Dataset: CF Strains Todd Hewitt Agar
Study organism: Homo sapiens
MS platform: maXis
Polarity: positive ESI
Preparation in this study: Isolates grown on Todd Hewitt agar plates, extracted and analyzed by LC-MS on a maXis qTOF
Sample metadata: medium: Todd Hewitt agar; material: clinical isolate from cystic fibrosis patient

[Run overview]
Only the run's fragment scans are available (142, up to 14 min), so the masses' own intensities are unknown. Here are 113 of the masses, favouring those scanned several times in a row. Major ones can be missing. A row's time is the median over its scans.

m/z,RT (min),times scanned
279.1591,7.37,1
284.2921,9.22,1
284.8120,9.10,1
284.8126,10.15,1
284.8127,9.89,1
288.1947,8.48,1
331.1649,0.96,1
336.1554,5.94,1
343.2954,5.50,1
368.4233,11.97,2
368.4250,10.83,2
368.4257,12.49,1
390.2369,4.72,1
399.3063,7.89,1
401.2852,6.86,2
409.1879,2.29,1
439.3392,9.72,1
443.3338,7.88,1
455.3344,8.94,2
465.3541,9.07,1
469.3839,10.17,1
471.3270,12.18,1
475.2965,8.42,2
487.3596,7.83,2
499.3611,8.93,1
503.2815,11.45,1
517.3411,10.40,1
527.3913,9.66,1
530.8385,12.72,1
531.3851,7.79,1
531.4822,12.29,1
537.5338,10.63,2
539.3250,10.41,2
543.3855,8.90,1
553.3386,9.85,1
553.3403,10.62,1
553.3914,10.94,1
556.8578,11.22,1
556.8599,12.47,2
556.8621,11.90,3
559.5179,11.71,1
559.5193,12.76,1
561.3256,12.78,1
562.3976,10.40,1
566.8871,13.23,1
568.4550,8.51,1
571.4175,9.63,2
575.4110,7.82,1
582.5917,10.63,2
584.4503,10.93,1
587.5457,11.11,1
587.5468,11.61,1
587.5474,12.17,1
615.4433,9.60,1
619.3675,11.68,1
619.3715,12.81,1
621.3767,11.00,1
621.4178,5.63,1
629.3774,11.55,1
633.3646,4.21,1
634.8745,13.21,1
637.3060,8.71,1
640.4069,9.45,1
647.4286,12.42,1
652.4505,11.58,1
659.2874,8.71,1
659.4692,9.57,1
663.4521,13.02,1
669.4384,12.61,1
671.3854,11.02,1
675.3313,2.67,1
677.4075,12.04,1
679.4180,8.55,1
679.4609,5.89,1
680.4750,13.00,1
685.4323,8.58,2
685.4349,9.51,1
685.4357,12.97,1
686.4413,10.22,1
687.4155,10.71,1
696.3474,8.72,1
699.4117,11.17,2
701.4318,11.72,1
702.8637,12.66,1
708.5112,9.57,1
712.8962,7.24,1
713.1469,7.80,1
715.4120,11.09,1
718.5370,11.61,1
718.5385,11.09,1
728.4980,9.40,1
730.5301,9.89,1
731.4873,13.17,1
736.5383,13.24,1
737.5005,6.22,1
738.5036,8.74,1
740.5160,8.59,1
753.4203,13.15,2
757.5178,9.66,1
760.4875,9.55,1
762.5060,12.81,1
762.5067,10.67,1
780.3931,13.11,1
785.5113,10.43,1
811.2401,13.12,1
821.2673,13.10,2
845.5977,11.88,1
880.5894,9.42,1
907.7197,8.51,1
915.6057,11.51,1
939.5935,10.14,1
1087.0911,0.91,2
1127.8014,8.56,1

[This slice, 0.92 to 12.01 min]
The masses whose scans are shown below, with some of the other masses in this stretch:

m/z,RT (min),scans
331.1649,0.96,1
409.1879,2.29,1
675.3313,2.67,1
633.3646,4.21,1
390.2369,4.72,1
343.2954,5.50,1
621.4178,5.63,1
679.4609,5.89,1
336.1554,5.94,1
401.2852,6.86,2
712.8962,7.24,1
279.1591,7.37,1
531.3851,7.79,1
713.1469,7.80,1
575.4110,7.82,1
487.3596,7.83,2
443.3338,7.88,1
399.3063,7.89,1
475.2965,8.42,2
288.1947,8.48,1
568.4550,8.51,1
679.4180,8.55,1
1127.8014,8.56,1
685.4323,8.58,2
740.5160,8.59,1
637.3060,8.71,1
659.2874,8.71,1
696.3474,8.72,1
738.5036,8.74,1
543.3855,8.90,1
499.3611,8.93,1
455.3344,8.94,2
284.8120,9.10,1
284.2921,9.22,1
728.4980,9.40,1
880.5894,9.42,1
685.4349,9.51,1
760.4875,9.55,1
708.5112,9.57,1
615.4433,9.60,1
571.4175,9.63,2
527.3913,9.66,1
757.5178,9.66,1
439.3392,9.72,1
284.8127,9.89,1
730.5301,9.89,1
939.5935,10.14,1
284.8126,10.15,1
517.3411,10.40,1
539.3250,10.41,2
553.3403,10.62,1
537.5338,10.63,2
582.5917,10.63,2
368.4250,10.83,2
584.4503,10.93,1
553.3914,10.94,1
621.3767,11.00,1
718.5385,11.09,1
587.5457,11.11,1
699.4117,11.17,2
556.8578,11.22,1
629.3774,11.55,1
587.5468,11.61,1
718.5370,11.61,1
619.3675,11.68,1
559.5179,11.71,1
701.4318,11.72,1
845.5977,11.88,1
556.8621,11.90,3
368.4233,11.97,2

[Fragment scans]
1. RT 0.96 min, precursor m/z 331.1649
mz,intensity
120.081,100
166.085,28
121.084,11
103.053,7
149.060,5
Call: The ion is C18H23N2O4+. Estimated probability 1.00. Class: Carboxylic acids and derivatives.
Peak assignments: 103.053 C8H7+; 120.081 C8H10N+; 149.060 C9H9O2+; 166.085 C9H12NO2+

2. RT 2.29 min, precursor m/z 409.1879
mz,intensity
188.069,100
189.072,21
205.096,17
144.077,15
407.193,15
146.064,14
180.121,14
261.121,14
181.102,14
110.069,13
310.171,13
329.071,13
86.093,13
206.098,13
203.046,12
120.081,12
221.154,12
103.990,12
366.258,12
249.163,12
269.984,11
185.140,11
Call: C22H25N4O4+; most likely C22H24N4O4 as [M+H]+. No structure assigned. A better scan would help confirm this. Estimated probability 0.74.
Peak assignments: 120.081 C8H10N+; 144.077 C5H10N3O2+; 181.102 C14H13+; 185.140 C8H17N4O+; 205.096 C11H13N2O2+; 221.154 C14H21O2+; 249.163 C19H21+; 261.121 C14H17N2O3+

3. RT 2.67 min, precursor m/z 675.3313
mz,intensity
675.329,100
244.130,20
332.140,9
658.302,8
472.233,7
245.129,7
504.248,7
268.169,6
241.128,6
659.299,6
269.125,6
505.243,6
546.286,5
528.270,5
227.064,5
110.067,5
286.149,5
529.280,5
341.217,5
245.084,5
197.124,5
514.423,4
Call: Neutral losses: NH3 to 658.302, C5H7NO3 to 546.286.

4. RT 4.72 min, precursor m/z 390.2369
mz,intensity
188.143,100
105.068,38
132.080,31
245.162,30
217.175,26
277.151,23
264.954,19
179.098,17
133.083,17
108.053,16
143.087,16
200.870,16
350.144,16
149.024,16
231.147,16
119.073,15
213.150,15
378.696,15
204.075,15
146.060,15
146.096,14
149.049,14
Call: Low-mass fragments fit 146.096 C10H12N+, 132.080 C9H10N+.

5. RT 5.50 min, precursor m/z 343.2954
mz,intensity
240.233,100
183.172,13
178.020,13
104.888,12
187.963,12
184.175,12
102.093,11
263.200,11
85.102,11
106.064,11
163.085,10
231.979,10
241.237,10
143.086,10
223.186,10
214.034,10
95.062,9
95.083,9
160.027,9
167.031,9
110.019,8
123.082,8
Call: The ion is C19H39N2O3+. Estimated probability 0.98. Class: Carboxylic acids and derivatives.
Peak assignments: 85.102 C6H13+; 106.064 C7H8N+; 143.086 C11H11+; 240.233 C15H30NO+

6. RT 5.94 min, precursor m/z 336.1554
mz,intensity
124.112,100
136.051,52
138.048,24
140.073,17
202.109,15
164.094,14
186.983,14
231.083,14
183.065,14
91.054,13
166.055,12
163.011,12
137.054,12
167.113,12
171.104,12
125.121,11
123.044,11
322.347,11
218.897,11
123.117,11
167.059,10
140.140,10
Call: Low-mass fragments fit 124.112 C8H14N+, 123.117 C9H15+, 91.054 C7H7+.

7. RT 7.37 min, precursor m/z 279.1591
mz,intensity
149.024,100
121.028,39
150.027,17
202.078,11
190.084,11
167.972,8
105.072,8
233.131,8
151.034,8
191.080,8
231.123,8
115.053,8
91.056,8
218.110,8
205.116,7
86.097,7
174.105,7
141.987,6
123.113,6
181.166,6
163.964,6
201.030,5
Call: C16H23O4+; most likely C16H22O4 as [M+H]+. No structure assigned. Estimated probability 0.89. Class: Benzene and substituted derivatives.
Ranked candidates for C16H22O4 [M+H]+: 0.19 Dibutyl phthalate, CCCCOC(=O)c1ccccc1C(=O)OCCCC; 0.04 Diisobutyl phthalate, CC(C)COC(=O)c1ccccc1C(=O)OCC(C)C; 0.03 Butyl isobutyl phthalate, CCCCOC(=O)c1ccccc1C(=O)OCC(C)C; 0.74 something else
Peak assignments: 115.053 C9H7+; 121.028 C7H5O2+; 149.024 C8H5O3+

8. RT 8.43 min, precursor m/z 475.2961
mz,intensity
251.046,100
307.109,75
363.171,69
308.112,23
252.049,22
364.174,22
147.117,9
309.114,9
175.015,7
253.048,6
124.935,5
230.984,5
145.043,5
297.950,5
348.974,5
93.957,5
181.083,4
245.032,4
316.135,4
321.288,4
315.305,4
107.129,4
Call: [M+H]+ of C28H43O4P; best candidate, uncertain: bis(2,4-ditert-butylphenyl) hydrogen phosphate, CC(C)(C)c1ccc(OP(=O)(O)Oc2ccc(C(C)(C)C)cc2C(C)(C)C)c(C(C)(C)C)c1. Estimated probability 0.67. Class: Organic phosphoric acids and derivatives.
Ranked candidates for C28H43O4P [M+H]+: 0.67 bis(2,4-ditert-butylphenyl) hydrogen phosphate, CC(C)(C)c1ccc(OP(=O)(O)Oc2ccc(C(C)(C)C)cc2C(C)(C)C)c(C(C)(C)C)c1; 0.33 something else
Peak assignments: 147.117 C11H15+; 175.015 C6H8O4P+; 307.109 C16H20O4P+; 315.305 C23H39+; 363.171 C20H28O4P+

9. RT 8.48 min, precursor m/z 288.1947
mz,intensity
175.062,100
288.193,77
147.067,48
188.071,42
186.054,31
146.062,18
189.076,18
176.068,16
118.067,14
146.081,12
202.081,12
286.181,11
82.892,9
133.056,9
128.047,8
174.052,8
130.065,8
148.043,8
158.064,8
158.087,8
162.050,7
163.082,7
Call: The ion is C18H26NO2+. Estimated probability 0.95. Class: Quinolines and derivatives.
Peak assignments: 130.065 C9H8N+; 188.071 C11H10NO2+; 288.193 precursor

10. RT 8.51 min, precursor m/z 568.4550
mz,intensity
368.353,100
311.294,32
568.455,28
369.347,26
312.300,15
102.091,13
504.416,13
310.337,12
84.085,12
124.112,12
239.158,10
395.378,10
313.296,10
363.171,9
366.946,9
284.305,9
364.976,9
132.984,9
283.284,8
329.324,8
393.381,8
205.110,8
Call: C33H62NO6+; most likely C33H61NO6 as [M+H]+. No structure assigned. A better scan would help confirm this. Estimated probability 0.81.
Ranked candidates for C33H61NO6 [M+H]+: 0.18 CCCCCCCCCCCCCCCCCC(=O)OCCN1C(C)(C)CC(OC(=O)CCC(=O)O)CC1(C)C (in silico); 0.82 something else
Peak assignments: 102.091 C5H12NO+; 124.112 C8H14N+; 311.294 C20H39O2+; 368.353 C23H46NO2+; 568.455 precursor

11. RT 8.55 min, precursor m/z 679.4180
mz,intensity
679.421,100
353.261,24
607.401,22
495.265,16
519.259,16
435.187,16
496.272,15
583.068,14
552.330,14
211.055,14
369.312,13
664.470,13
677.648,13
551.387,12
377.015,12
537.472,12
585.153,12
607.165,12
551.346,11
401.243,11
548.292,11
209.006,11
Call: Tentative composition C39H60NaO8+. Another ion of the same compound would help confirm this.

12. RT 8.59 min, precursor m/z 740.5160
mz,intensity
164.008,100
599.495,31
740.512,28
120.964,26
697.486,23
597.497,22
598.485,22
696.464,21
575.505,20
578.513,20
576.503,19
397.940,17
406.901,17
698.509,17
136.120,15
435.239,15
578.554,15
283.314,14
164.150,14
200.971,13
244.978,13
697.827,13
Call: C39H76NNaO8P+; most likely C39H76NO8P as [M+Na]+. No structure assigned. A better scan would help confirm this. Estimated probability 0.75.
Peak assignments: 164.008 C2H8NNaO4P+; 575.505 C37H67O4+; 598.485 C38H64NO4+; 740.512 precursor

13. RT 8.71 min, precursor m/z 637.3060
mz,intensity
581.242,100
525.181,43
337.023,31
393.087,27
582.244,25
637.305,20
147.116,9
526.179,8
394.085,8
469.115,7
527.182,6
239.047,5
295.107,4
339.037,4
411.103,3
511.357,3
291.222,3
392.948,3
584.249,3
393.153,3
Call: Tentative composition C33H51O8P2+. Estimated probability 0.58.
Ranked candidates for C33H50O8P2 [M+H]+: 0.47 CC(C)(C)c1ccc(OP2(=O)OCC3(CO2)COP(=O)(Oc2ccc(C(C)(C)C)cc2C(C)(C)C)OC3)c(C(C)(C)C)c1; 0.53 something else
Peak assignments: 147.116 C11H15+; 393.087 C15H23O8P2+; 469.115 C21H27O8P2+; 525.181 C25H35O8P2+; 581.242 C29H43O8P2+; 637.305 precursor

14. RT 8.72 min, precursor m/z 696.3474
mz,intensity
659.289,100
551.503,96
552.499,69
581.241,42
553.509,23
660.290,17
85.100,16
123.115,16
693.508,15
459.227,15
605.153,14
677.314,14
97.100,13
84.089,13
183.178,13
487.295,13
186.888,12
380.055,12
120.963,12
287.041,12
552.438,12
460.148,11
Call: Low-mass fragments fit 97.100 C7H13+, 85.100 C6H13+.

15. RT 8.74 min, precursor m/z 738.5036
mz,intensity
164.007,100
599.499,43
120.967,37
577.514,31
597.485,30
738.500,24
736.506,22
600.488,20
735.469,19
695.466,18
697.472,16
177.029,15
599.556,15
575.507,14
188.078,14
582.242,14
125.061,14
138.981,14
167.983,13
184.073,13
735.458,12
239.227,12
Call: Tentative composition C39H74NNaO8P+. Estimated probability 0.75. Class: Glycerophospholipids.
Peak assignments: 164.007 C2H8NNaO4P+; 599.499 C37H68NaO4+; 695.466 C37H69NaO8P+; 697.472 C37H71NaO8P+; 738.500 precursor

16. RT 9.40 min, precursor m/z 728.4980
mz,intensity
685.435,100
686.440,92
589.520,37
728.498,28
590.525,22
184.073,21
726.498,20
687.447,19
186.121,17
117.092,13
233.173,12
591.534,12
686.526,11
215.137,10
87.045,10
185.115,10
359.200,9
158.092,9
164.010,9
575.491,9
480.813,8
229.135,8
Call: Low-mass fragments fit 87.045 C4H7O2+.

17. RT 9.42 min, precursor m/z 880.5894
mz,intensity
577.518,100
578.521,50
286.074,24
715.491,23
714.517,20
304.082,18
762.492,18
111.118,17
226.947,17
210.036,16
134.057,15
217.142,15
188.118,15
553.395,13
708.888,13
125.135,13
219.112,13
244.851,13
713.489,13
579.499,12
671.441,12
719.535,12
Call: Tentative composition C45H87NO13P+. Estimated probability 0.71.
Peak assignments: 217.142 C11H21O4+; 219.112 C10H20O3P+; 304.082 C15H14NO6+; 577.518 C37H69O4+; 578.521 C33H73NO4P+; 579.499 C36H67O5+; 719.535 C43H76O6P+

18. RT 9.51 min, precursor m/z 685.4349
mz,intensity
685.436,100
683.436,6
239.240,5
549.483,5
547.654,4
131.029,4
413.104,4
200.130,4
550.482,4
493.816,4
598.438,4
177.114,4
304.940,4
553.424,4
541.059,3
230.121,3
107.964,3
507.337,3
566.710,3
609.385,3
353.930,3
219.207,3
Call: The ion is C42H63NaO4P+. Another ion of the same compound would help confirm this.

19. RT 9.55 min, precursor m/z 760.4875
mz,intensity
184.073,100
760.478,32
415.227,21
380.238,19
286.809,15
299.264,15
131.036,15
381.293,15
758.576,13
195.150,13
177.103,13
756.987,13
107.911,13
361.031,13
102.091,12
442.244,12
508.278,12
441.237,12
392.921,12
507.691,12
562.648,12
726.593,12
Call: The ion is best explained as C43H71NO8P+.
Peak assignments: 102.091 C5H12NO+; 184.073 C5H15NO4P+; 380.238 C28H30N+; 415.227 C28H31O3+; 441.237 C23H38O6P+; 508.278 C27H43NO6P+

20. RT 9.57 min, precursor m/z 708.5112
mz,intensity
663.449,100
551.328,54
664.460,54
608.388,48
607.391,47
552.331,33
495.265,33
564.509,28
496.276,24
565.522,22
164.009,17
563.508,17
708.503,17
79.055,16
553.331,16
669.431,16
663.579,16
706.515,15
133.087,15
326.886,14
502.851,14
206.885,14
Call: Neutral losses: C2H7N to 663.449. Low-mass fragments fit 79.055 C6H7+.

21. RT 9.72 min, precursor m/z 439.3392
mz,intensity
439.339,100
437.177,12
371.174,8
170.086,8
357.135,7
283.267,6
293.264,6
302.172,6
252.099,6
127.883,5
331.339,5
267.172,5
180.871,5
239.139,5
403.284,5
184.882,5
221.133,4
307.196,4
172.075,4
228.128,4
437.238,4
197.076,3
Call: Tentative composition C24H48NaO5+. Another ion of the same compound would help confirm this.

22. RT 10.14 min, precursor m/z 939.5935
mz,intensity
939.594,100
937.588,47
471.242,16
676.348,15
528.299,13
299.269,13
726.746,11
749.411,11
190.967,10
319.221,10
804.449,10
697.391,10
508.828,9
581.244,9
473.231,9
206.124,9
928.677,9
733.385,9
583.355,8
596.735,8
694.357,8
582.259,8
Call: Tentative composition C56H84NaO10+. Another ion of the same compound would help confirm this.

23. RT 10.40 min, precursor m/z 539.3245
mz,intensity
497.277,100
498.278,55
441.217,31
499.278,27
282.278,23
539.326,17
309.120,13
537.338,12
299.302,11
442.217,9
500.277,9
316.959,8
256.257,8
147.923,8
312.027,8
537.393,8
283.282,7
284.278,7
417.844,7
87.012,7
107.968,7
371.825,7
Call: C31H49NaO4P+; most likely C31H49O4P as [M+Na]+. No structure assigned. Estimated probability 0.87. Class: Organic phosphoric acids and derivatives. Another ion of the same compound would help confirm this.
Peak assignments: 309.120 C14H23NaO4P+; 441.217 C24H35NaO4P+; 497.277 C28H43NaO4P+; 539.326 precursor

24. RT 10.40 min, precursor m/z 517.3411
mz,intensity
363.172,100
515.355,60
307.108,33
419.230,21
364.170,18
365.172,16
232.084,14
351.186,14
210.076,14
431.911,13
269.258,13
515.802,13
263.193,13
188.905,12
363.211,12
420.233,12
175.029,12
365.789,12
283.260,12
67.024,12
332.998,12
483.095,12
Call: Appears at about the same time as scan 23, and the two masses fit one molecule, C31H49O4P, as [M+Na]+ there and [M+H]+ here. That would make the ion C31H50O4P+.

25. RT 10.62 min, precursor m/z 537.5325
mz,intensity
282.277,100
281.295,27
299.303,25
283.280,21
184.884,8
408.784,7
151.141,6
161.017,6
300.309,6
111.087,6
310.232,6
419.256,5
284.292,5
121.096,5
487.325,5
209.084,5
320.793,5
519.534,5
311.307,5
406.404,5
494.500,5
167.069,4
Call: Tentative composition C34H69N2O2+. A better scan would help confirm this. Estimated probability 0.82.
Ranked candidates for C34H68N2O2 [M+H]+: 0.21 N-[2-(hexadecanoylamino)ethyl]hexadecanamide, CCCCCCCCCCCCCCCC(=O)NCCNC(=O)CCCCCCCCCCCCCCC; 0.04 2-hexyl-N-[2-(2-hexyldecanoylamino)ethyl]decanamide, CCCCCCCCC(CCCCCC)C(=O)NCCNC(=O)C(CCCCCC)CCCCCCCC; 0.75 something else
Peak assignments: 121.096 C4H13N2O2+; 281.295 C18H37N2+; 282.277 C18H36NO+; 284.292 C18H38NO+; 299.303 C18H39N2O+; 406.404 C27H52NO+

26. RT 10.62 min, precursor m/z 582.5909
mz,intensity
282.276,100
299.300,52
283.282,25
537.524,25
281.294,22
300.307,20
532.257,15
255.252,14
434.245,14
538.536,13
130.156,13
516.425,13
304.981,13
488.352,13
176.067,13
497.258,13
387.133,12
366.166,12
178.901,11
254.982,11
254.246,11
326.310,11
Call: Tentative composition C36H76N3O2+. Another ion of the same compound would help confirm this. Some main peaks are unassigned, so the spectrum may be mixed.

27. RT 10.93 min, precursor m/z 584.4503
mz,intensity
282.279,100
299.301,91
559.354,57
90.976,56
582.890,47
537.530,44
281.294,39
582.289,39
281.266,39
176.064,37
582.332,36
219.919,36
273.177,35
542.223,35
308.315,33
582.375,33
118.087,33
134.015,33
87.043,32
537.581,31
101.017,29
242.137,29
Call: Low-mass fragments fit 118.087 C5H12NO2+, 87.043 C4H7O2+.

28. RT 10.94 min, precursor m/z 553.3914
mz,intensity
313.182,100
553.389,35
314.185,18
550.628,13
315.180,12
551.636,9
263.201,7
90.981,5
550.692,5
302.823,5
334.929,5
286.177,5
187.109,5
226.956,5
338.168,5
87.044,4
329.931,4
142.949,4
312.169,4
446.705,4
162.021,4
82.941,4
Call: Tentative composition C33H54NaO5+. A better scan would help confirm this.

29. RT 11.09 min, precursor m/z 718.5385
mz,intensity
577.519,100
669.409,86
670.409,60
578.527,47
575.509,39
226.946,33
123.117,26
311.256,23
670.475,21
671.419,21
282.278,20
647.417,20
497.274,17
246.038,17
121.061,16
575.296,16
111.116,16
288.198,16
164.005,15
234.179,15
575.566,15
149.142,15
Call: Level 3: PE 34:1 | C39H76NO8P | [M+H]+.
Peak assignments: 111.116 C8H15+; 123.117 C9H15+; 282.278 C18H36NO+; 311.256 C19H35O3+; 577.519 C37H69O4+; 578.527 C33H73NO4P+; 670.475 C37H69NO7P+

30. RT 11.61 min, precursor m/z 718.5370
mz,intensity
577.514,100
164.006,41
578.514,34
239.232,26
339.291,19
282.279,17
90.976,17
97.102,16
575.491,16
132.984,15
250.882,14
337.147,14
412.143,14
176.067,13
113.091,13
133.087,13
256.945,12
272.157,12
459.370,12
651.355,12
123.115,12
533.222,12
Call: Lipid: PE 34:1 (C39H76NO8P, [M+H]+).
Peak assignments: 97.102 C7H13+; 123.115 C9H15+; 282.279 C18H36NO+; 577.514 C37H69O4+; 578.514 C36H68NO4+

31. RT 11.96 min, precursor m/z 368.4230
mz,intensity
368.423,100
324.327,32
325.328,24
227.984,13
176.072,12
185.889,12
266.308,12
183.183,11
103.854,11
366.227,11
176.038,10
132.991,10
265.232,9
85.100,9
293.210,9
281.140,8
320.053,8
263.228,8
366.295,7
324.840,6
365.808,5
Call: Tentative composition C25H54N+. A better scan would help confirm this. Some main peaks are unassigned, so the spectrum may be mixed.

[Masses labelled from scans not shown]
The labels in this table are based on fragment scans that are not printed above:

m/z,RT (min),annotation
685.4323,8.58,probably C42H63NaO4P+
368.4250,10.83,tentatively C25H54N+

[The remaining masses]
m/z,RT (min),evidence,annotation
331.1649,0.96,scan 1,C18H23N2O4+
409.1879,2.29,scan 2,probably C22H24N4O4 [M+H]+
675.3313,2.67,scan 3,unlabelled
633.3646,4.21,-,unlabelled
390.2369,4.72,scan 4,unlabelled
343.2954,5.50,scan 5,C19H39N2O3+
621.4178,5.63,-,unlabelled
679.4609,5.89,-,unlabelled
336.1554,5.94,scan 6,unlabelled
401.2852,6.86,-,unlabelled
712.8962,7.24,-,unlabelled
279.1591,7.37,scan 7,probably C16H22O4 [M+H]+
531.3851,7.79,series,"likely a PEG-type polymer or detergent, in a series with steps of C2H4O"
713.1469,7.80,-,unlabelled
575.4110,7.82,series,"likely a PEG-type polymer or detergent, in a series with steps of C2H4O"
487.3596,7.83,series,"likely a PEG-type polymer or detergent, in a series with steps of C2H4O"
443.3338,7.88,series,"likely a PEG-type polymer or detergent, in a series with steps of C2H4O"
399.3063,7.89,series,"likely a PEG-type polymer or detergent, in a series with steps of C2H4O"
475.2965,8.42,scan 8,"tentatively bis(2,4-ditert-butylphenyl) hydrogen phosphate, C28H43O4P [M+H]+, usually a lab contaminant"
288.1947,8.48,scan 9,C18H26NO2+
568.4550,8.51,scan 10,probably C33H61NO6 [M+H]+
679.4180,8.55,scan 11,tentatively C39H60NaO8+
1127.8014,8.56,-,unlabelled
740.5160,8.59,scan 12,probably C39H76NO8P [M+Na]+
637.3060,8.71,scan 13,tentatively C33H51O8P2+
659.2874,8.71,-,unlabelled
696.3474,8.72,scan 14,unlabelled
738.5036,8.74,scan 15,tentatively C39H74NNaO8P+
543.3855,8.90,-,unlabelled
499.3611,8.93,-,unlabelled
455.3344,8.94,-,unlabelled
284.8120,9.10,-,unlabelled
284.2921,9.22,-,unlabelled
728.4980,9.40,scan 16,unlabelled
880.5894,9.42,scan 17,tentatively C45H87NO13P+
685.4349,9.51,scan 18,probably C42H63NaO4P+
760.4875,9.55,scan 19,C43H71NO8P+
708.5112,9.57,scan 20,unlabelled
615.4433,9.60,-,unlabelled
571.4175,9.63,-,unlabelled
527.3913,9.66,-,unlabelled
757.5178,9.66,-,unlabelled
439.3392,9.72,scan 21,tentatively C24H48NaO5+
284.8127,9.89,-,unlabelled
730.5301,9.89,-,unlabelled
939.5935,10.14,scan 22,tentatively C56H84NaO10+
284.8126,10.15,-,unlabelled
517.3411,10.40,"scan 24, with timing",probably [M+H]+ of the molecule that gives 539.3250 (C31H49O4P)
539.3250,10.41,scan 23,probably C31H49O4P [M+Na]+
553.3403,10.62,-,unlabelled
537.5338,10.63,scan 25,tentatively C34H69N2O2+
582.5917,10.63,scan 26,tentatively C36H76N3O2+ (the spectrum may be mixed)
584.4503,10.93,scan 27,unlabelled
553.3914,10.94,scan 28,tentatively C33H54NaO5+
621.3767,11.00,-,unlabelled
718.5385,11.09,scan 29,"PE 34:1, C39H76NO8P [M+H]+"
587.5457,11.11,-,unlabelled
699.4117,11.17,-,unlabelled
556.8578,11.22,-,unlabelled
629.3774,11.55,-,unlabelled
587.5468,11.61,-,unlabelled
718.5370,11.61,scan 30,"PE 34:1, C39H76NO8P [M+H]+"
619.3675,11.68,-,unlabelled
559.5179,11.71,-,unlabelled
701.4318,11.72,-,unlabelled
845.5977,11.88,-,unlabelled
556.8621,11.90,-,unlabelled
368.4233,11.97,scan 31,tentatively C25H54N+ (the spectrum may be mixed)

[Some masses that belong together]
- At 10.41 min, 2 masses probably come from one molecule, C31H49O4P: 539.3250 [M+Na]+ and 517.3411 [M+H]+.